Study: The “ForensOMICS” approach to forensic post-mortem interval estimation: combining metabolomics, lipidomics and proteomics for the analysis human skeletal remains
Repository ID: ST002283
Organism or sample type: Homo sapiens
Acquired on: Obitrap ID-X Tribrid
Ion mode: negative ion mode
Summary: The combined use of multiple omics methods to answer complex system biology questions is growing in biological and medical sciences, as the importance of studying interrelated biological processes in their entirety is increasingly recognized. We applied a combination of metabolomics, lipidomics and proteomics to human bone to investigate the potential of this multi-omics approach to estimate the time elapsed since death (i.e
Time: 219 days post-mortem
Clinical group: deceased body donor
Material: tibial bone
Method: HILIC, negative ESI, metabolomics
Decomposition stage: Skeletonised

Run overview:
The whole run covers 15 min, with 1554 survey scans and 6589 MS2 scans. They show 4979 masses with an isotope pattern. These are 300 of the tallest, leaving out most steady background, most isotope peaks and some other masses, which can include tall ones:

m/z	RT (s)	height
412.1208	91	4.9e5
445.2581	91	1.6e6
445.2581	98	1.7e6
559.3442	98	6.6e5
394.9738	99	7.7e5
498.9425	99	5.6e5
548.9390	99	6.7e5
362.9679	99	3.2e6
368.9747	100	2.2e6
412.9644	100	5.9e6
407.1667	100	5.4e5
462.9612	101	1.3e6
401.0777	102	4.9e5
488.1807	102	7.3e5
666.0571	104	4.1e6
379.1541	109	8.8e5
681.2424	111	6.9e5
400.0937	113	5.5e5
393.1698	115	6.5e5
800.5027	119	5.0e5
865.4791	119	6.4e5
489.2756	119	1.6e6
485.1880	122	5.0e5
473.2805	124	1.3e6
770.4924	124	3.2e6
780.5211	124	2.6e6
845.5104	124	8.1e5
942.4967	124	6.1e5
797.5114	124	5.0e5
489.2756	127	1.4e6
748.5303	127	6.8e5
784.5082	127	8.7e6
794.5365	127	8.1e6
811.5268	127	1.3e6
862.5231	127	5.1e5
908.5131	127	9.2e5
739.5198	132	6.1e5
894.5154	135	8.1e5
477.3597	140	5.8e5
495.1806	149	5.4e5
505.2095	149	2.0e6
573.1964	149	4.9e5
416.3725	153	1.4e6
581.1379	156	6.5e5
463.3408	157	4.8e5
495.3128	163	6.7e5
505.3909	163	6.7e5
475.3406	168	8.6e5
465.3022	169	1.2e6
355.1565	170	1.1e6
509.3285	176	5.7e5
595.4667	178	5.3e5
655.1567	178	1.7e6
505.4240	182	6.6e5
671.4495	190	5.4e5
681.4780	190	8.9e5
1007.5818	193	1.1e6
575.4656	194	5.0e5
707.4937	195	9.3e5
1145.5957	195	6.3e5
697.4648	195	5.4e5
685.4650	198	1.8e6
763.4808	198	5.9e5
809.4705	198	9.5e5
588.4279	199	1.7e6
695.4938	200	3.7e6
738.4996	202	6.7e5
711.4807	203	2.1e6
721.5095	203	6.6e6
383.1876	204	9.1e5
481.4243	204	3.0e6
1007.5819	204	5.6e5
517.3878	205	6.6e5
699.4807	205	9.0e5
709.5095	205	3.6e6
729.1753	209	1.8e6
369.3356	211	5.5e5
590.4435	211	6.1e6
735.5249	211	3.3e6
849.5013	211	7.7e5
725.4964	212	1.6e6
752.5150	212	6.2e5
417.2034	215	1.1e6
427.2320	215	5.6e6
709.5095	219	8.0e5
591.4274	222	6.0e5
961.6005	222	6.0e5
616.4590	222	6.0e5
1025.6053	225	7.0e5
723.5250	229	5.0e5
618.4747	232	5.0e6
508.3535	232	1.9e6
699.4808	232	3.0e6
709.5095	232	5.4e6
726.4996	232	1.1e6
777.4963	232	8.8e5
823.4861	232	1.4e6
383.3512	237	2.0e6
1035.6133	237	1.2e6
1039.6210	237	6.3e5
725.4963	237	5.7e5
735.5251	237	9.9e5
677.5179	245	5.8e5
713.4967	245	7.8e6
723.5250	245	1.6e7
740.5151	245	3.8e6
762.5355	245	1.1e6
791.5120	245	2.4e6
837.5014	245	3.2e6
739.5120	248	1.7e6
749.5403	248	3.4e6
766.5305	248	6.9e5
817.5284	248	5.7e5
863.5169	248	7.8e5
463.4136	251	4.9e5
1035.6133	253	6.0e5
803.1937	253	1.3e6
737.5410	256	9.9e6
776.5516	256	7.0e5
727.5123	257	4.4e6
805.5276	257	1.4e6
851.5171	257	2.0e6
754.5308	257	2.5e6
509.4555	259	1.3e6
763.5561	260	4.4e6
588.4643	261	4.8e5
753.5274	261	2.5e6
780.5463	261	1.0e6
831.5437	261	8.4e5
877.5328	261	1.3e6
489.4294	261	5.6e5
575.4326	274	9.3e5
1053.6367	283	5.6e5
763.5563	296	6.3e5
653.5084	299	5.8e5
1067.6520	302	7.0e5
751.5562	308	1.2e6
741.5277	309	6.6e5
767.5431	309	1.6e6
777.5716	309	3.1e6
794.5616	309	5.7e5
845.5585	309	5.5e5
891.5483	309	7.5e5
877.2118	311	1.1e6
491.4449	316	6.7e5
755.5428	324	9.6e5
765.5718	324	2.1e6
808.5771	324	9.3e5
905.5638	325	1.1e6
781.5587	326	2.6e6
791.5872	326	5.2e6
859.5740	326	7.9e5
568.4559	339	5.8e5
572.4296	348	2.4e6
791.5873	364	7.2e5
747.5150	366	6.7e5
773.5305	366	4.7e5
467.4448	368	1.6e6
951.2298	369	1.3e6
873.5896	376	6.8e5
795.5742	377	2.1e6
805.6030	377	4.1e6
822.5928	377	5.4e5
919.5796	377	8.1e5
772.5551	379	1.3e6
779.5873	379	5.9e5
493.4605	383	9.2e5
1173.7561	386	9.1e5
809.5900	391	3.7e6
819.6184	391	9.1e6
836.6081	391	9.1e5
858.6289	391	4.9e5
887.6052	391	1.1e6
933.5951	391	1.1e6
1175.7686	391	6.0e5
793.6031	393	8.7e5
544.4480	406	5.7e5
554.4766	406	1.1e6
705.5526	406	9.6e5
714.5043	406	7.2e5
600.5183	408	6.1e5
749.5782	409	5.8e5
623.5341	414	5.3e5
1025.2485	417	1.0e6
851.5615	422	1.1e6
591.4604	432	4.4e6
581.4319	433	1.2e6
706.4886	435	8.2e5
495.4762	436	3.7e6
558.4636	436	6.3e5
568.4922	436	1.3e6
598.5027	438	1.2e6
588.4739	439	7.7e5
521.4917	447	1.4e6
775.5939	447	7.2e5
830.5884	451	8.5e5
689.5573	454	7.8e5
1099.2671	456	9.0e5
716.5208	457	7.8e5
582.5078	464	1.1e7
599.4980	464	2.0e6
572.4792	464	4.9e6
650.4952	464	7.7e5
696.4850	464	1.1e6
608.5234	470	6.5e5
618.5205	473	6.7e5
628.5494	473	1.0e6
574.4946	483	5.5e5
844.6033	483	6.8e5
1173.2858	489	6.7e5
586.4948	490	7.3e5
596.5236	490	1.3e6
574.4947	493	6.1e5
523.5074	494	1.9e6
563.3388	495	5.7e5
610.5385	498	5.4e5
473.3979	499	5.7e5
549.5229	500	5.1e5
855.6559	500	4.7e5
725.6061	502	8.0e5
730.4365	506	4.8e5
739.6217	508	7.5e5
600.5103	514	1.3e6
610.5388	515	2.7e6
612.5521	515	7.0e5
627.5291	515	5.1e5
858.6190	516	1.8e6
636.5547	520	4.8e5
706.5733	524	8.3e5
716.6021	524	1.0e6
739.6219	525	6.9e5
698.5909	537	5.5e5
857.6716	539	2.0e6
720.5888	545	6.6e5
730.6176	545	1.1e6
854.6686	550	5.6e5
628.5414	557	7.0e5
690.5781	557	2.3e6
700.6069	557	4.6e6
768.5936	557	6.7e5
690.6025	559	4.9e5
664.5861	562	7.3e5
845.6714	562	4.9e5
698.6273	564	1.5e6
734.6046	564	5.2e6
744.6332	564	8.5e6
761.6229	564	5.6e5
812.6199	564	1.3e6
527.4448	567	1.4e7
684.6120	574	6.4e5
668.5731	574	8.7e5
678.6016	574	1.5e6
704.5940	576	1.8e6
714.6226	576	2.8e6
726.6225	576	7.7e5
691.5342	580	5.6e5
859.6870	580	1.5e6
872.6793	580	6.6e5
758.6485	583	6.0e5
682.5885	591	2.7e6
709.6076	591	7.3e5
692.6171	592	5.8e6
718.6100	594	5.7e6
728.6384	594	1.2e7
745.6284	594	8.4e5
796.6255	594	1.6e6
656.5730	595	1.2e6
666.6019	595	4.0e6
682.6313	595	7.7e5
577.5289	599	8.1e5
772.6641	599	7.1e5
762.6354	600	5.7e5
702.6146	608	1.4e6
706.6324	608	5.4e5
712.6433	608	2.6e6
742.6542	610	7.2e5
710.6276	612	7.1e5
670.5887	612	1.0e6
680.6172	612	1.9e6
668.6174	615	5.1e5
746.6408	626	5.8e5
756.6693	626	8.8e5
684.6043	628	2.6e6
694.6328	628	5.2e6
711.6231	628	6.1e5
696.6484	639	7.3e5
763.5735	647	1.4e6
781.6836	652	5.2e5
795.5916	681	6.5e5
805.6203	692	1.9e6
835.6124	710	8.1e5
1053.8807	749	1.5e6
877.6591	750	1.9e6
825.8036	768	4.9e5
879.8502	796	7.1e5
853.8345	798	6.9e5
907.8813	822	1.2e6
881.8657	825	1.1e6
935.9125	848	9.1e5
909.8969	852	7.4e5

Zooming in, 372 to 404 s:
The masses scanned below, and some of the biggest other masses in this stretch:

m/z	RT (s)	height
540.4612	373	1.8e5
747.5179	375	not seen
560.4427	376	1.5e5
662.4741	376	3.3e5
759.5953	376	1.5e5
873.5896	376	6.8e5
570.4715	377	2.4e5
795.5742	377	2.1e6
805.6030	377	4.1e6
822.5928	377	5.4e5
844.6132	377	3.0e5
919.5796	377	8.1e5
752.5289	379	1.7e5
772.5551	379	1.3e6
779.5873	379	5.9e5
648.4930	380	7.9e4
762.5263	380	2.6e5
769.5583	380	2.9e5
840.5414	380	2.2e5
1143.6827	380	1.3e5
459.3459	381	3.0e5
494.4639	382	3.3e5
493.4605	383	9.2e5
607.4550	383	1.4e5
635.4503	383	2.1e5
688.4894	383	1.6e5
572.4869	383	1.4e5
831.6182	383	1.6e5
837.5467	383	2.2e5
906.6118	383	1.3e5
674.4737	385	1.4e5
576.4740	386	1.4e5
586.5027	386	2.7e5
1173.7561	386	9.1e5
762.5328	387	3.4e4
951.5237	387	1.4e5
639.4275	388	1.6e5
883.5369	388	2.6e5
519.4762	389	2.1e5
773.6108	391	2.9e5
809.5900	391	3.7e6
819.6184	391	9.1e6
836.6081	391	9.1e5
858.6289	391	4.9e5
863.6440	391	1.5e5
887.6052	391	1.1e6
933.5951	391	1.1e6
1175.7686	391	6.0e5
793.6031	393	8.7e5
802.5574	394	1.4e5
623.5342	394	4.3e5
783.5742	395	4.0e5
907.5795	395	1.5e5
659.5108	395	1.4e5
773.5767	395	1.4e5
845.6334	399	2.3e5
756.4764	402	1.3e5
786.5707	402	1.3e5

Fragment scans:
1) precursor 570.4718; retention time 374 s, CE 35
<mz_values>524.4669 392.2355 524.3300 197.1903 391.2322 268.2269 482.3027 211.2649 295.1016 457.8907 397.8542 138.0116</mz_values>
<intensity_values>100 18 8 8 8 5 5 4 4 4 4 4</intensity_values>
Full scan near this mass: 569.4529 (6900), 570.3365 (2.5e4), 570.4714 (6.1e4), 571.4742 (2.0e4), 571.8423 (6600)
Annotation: Best ion formula, uncertain: C33H64NO6-. Estimated probability 0.71.
Fragment ions:
197.1903 C13H25O-
268.2269 C16H30NO2-
524.4669 C32H62NO4- (loss of CH2O2)

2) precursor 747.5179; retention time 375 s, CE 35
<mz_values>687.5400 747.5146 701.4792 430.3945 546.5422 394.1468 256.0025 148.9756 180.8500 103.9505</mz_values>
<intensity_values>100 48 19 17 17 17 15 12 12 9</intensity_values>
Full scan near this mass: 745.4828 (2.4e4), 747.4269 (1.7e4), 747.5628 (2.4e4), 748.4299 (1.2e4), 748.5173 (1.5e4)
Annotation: Best ion formula, uncertain: C40H76O10P-. A better scan would help confirm this.

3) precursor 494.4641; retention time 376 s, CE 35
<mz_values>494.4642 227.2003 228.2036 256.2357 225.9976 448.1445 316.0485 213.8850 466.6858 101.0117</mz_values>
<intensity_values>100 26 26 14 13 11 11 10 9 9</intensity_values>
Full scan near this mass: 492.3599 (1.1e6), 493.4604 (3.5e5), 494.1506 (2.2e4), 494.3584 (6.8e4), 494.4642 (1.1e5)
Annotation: Best ion formula, uncertain: C32H61O3-. What was isolated is the M+1 isotope of that ion.

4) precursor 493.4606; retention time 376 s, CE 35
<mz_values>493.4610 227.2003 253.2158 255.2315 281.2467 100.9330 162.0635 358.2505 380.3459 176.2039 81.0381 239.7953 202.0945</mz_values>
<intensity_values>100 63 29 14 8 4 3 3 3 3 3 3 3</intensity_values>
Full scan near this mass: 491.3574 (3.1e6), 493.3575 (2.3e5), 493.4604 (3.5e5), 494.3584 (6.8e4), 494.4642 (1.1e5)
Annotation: Best ion formula, uncertain: C32H61O3-. Estimated probability 0.62.
Ranked candidates for C32H62O3 [M-H]-:
[(Z,12R)-12-hydroxyoctadec-9-enyl] tetradecanoate, CCCCCCCCCCCCCC(=O)OCCCCCCCCC=CCC(O)CCCCCC: 0.42
14-hydroxytetradecyl (Z)-octadec-9-enoate, CCCCCCCCC=CCCCCCCCC(=O)OCCCCCCCCCCCCCCO: 0.04
none of these: 0.54
Fragment ions:
227.2003 C14H27O2-
253.2158 C16H29O2-
255.2315 C16H31O2-
281.2467 C18H33O2-
493.4610 precursor

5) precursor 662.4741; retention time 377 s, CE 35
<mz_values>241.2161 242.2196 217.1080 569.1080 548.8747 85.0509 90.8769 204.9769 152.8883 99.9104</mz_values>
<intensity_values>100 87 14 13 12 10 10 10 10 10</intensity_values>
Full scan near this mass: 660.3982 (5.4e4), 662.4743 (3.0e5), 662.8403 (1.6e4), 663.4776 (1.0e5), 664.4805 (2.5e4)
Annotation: C35H69NO8P-; most likely C35H70NO8P as [M-H]-. No structure assigned.

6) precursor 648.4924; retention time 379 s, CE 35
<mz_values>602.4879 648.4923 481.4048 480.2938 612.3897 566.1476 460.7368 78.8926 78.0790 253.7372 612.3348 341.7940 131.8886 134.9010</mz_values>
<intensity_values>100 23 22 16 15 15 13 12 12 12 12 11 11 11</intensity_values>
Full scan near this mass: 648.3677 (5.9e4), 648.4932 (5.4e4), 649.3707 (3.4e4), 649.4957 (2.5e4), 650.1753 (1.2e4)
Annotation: Ion formula C37H66N3O6-; adduct and structure open. A better scan would help confirm this. The spectrum may be mixed.

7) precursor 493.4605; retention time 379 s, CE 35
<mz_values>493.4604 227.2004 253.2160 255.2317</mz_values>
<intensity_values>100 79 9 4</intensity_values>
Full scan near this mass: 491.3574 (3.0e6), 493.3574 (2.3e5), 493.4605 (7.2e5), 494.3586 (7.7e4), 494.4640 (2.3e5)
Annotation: Best ion formula, uncertain: C32H61O3-. Estimated probability 0.62.
Ranked candidates for C32H62O3 [M-H]-:
[(Z,12R)-12-hydroxyoctadec-9-enyl] tetradecanoate, CCCCCCCCCCCCCC(=O)OCCCCCCCCC=CCC(O)CCCCCC: 0.42
14-hydroxytetradecyl (Z)-octadec-9-enoate, CCCCCCCCC=CCCCCCCCC(=O)OCCCCCCCCCCCCCCO: 0.04
none of these: 0.54
Fragment ions:
227.2004 C14H27O2-
253.2160 C16H29O2-
255.2317 C16H31O2-
493.4604 precursor

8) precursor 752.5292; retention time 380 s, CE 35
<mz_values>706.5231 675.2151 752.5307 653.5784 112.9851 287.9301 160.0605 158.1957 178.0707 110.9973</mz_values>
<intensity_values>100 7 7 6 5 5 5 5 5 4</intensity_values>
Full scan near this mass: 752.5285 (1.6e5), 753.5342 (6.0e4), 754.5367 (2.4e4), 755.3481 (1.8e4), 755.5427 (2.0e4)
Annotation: Best ion formula, uncertain: C42H74NO10-. Estimated probability 0.70.
Fragment ions:
160.0605 C6H10NO4-
178.0707 C6H12NO5-
706.5231 C41H72NO8- (loss of CH2O2)
752.5307 precursor

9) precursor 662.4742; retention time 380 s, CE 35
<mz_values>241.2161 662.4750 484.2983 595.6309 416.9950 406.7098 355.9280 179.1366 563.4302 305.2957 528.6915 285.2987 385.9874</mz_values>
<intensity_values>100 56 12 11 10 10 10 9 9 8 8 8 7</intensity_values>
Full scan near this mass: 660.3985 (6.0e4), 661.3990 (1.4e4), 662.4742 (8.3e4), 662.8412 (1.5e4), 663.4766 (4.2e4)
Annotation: Probably PE 30:0, C35H70NO8P, as [M-H]-. Estimated probability 0.74.
Fragment ions:
241.2161 C15H29O2-
484.2983 C22H47NO8P-
662.4750 precursor

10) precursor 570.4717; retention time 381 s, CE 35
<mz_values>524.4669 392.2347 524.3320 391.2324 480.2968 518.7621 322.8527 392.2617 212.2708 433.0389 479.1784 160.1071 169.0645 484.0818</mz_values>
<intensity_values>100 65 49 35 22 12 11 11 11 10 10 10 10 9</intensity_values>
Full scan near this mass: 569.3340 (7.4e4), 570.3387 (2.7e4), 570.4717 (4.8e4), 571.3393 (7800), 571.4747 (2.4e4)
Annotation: Best ion formula, uncertain: C33H64NO6-. A better scan would help confirm this. Some main peaks are unassigned, so the spectrum may be mixed.

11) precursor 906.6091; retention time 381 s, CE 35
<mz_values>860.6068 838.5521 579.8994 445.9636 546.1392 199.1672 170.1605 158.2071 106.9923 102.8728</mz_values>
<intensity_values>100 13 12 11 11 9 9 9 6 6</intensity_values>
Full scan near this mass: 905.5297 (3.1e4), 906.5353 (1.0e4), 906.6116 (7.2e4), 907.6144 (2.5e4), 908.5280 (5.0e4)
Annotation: Best ion formula, uncertain: C47H88NO15-. A better scan would help confirm this. Estimated probability 0.70.
Fragment ions:
838.5521 C42H80NO15- (loss of C5H8)
860.6068 C46H86NO13- (loss of CH2O2)

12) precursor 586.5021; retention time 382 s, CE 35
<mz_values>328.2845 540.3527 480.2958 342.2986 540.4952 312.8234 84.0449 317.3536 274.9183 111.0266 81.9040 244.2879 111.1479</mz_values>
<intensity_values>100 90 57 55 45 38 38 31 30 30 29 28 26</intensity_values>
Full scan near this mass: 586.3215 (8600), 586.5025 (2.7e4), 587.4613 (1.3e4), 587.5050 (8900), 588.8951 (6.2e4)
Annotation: Best ion formula, uncertain: C34H68NO6-. A better scan would help confirm this. Some main peaks are unassigned, so the spectrum may be mixed.

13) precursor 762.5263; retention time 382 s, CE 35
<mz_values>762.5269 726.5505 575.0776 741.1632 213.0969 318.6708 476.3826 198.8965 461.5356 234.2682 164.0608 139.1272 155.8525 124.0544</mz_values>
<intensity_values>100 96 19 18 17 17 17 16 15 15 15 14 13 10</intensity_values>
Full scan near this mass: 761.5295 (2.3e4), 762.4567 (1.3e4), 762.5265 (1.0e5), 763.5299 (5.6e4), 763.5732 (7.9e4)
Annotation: Mass differences fit HCl to 726.5505. Formula: undetermined. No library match.

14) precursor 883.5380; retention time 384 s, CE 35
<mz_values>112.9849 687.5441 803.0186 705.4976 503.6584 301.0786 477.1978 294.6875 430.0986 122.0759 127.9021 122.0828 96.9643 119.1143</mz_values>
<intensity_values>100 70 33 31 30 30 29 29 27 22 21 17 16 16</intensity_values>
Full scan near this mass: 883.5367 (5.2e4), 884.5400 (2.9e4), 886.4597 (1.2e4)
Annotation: Best ion formula, uncertain: C47H80O13P-. A better scan would help confirm this. Some main peaks are unassigned, so the spectrum may be mixed.

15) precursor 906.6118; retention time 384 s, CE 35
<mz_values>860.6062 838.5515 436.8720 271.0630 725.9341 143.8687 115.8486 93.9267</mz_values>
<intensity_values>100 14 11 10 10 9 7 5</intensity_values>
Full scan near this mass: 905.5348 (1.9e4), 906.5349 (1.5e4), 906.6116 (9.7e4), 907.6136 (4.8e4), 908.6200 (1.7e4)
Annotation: Best ion formula, uncertain: C51H89NO10P-. A better scan would help confirm this. Estimated probability 0.70.
Fragment ions:
838.5515 C46H81NO10P- (loss of C5H8)
860.6062 C50H87NO8P- (loss of CH2O2)

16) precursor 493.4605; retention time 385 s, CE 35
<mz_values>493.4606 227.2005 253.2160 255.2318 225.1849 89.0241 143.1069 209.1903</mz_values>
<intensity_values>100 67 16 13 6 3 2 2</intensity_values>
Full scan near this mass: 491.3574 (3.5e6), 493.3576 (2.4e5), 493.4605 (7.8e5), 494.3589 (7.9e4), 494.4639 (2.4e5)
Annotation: Best ion formula, uncertain: C32H61O3-. Estimated probability 0.62.
Ranked candidates for C32H62O3 [M-H]-:
[(Z,12R)-12-hydroxyoctadec-9-enyl] tetradecanoate, CCCCCCCCCCCCCC(=O)OCCCCCCCCC=CCC(O)CCCCCC: 0.42
14-hydroxytetradecyl (Z)-octadec-9-enoate, CCCCCCCCC=CCCCCCCCC(=O)OCCCCCCCCCCCCCCO: 0.04
none of these: 0.54
Fragment ions:
89.0241 C3H5O3-
225.1849 C14H25O2-
227.2005 C14H27O2-
253.2160 C16H29O2-
255.2318 C16H31O2-
493.4606 precursor

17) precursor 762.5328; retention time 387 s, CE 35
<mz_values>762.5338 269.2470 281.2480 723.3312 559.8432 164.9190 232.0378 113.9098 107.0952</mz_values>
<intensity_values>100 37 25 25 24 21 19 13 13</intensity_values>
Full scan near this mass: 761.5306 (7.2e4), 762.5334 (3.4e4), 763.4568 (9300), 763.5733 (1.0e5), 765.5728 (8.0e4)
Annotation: Best ion formula, uncertain: C41H78O10P-. What was isolated is the M+1 isotope of that ion.

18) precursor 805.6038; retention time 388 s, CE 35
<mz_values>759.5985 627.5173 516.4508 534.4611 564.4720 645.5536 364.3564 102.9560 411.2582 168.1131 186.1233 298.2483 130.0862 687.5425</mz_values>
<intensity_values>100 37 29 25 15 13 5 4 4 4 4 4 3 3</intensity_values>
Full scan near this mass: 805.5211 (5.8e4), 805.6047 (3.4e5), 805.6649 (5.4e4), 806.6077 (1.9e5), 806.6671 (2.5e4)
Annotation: Best ion formula, uncertain: C45H81N4O8-. Estimated probability 0.54.
Fragment ions:
168.1131 C8H14N3O-
364.3564 C24H46NO-
411.2582 C20H35N4O5-
516.4508 C32H58N3O2-
759.5985 C44H79N4O6- (loss of CH2O2)

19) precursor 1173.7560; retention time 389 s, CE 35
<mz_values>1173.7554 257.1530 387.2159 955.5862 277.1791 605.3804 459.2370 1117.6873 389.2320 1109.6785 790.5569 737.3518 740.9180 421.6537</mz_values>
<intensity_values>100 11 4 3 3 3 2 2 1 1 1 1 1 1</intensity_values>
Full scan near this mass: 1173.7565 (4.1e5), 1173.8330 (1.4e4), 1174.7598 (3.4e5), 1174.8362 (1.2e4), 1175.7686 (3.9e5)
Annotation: Mass differences fit C4H8 to 1117.6873. Formula: undetermined. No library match.

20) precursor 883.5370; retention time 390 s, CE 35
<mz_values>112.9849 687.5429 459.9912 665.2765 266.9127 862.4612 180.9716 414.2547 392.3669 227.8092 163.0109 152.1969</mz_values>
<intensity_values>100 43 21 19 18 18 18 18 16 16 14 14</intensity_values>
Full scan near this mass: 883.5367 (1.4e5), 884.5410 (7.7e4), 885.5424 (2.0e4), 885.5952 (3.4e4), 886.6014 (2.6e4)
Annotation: Best ion formula, uncertain: C47H80O13P-. A better scan would help confirm this. Some main peaks are unassigned, so the spectrum may be mixed.

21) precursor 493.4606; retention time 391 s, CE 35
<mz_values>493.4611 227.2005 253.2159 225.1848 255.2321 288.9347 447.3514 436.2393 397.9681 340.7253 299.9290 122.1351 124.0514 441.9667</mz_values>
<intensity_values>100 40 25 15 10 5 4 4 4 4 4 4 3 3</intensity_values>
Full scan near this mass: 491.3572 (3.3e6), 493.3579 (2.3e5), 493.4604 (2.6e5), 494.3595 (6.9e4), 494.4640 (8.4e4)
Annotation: Best ion formula, uncertain: C32H61O3-. A better scan would help confirm this. Estimated probability 0.83.
Fragment ions:
225.1848 C14H25O2-
227.2005 C14H27O2-
253.2159 C16H29O2-
255.2321 C16H31O2-
493.4611 precursor

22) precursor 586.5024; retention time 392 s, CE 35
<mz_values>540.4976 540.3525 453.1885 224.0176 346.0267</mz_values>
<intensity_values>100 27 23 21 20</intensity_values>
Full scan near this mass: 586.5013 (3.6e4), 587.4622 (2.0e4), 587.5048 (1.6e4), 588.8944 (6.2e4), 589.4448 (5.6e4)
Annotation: Best ion formula, uncertain: C34H68NO6-. Estimated probability 0.72. Class: Sphingolipids.
Fragment ions:
540.4976 C33H66NO4- (loss of CH2O2)

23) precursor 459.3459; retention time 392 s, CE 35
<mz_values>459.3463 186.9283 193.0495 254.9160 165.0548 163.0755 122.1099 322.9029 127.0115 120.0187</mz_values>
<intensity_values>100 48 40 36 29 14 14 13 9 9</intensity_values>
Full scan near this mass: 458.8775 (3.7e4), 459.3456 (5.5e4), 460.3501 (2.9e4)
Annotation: C29H47O4-; most likely C29H48O4 as [M-H]-. No structure assigned.

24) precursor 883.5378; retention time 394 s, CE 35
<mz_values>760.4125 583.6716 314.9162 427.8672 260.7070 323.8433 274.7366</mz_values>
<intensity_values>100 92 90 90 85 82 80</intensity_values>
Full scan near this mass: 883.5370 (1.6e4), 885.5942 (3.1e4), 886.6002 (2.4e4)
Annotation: Best ion formula, uncertain: C47H80O13P-. A better scan would help confirm this. Some main peaks are unassigned, so the spectrum may be mixed.

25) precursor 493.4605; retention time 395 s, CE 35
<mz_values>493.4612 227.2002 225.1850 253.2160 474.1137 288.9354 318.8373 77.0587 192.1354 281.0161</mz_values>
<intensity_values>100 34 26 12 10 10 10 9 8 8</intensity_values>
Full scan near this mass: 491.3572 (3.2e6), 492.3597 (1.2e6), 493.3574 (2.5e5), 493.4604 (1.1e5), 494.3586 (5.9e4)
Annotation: Best ion formula, uncertain: C32H61O3-. A better scan would help confirm this. Estimated probability 0.83. The spectrum may be mixed.
Fragment ions:
225.1850 C14H25O2-
227.2002 C14H27O2-
253.2160 C16H29O2-
493.4612 precursor

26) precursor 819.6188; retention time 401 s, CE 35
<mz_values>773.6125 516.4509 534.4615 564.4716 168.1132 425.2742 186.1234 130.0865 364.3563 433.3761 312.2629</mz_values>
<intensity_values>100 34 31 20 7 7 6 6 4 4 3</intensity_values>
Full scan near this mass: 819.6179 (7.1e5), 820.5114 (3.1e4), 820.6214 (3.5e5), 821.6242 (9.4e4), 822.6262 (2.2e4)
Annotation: Best ion formula, uncertain: C49H85O9-. What was isolated is the M+2 isotope of that ion.

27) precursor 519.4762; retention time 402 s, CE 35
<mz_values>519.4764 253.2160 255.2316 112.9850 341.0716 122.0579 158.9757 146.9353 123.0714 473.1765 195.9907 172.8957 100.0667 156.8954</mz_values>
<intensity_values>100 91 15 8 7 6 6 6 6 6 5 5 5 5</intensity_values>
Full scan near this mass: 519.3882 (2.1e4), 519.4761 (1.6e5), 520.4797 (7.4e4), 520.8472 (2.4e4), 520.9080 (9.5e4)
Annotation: C34H63O3-; most likely C34H64O3 as [M-H]-. No structure assigned. A better scan would help confirm this. Estimated probability 0.91.
Ranked candidates for C34H64O3 [M-H]-:
[(Z,12R)-12-hydroxyoctadec-9-enyl] (Z)-hexadec-9-enoate, CCCCCCC=CCCCCCCCC(=O)OCCCCCCCCC=CCC(O)CCCCCC: 0.18
[(Z)-hexadec-9-enoyl] octadecanoate, CCCCCCC=CCCCCCCCC(=O)OC(=O)CCCCCCCCCCCCCCCCC: 0.10
16-hydroxyhexadecyl (9Z,12Z)-octadeca-9,12-dienoate, CCCCCC=CCC=CCCCCCCCC(=O)OCCCCCCCCCCCCCCCCO: 0.05
none of these: 0.67
Fragment ions:
253.2160 C16H29O2-
255.2316 C16H31O2-
519.4764 precursor

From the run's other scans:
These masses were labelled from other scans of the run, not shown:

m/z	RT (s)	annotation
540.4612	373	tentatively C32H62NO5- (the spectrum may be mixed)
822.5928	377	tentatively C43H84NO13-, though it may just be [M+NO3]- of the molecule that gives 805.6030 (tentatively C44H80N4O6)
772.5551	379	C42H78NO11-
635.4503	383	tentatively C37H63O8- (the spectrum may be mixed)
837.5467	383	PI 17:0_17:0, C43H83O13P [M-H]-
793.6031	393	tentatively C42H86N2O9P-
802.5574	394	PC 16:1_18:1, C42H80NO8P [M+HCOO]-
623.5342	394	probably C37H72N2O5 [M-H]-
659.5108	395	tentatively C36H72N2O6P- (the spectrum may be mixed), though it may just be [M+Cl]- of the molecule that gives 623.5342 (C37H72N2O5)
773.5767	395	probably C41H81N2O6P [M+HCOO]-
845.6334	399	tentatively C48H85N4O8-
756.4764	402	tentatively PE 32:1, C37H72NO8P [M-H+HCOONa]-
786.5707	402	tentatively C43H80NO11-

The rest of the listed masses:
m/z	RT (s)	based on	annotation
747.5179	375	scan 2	tentatively C40H76O10P- (not in the survey scan, so doubtful)
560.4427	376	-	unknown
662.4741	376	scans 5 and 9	likely PE 30:0, C35H70NO8P [M-H]-
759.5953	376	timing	probably [M-H]- of the molecule that gives 805.6030 (tentatively C44H80N4O6)
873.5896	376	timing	probably [M+HCOO+HCOONa]- of the molecule that gives 805.6030 (tentatively C44H80N4O6)
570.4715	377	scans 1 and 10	tentatively C33H64NO6-
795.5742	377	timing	probably [M+Cl]- of the molecule that gives 805.6030 (tentatively C44H80N4O6)
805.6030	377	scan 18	tentatively C45H81N4O8-, which with 759.5953, 795.5742 and 873.5896 fits [M+HCOO]- of C44H80N4O6
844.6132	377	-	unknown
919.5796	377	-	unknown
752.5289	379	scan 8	tentatively C42H74NO10-
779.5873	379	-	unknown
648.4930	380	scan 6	probably C37H66N3O6- (the spectrum may be mixed)
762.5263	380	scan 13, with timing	probably [M+Cl]- of the molecule that gives 772.5551 (C41H77NO9)
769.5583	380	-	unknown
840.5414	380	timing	probably [M+HCOO+HCOONa]- of the molecule that gives 772.5551 (C41H77NO9)
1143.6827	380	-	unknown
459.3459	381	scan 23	probably C29H48O4 [M-H]-
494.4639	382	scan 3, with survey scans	probably an isotope peak of 493.4605
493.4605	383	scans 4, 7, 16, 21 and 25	tentatively C32H61O3-
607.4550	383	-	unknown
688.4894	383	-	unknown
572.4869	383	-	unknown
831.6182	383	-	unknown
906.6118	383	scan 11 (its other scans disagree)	tentatively C47H88NO15-
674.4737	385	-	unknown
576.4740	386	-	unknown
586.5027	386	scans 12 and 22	tentatively C34H68NO6- (the spectrum may be mixed)
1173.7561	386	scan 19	unknown
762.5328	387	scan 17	perhaps an isotope peak of C41H78O10P-
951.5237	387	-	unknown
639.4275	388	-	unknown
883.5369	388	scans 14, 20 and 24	tentatively C47H80O13P- (the spectrum may be mixed)
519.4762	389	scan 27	probably C34H64O3 [M-H]-
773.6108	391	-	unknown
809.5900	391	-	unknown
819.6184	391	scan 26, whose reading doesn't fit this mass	unknown
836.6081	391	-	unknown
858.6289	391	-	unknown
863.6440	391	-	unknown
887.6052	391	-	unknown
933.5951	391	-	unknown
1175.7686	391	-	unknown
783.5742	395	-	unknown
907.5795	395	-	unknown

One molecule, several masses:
- At 377 s, 4 masses probably come from one molecule, C44H80N4O6: 805.6030 [M+HCOO]-, 759.5953 [M-H]-, 795.5742 [M+Cl]- and 873.5896 [M+HCOO+HCOONa]-.
- At 379 s, 3 masses probably come from one molecule, C41H77NO9: 772.5551 [M+HCOO]-, 762.5263 [M+Cl]- and 840.5414 [M+HCOO+HCOONa]-.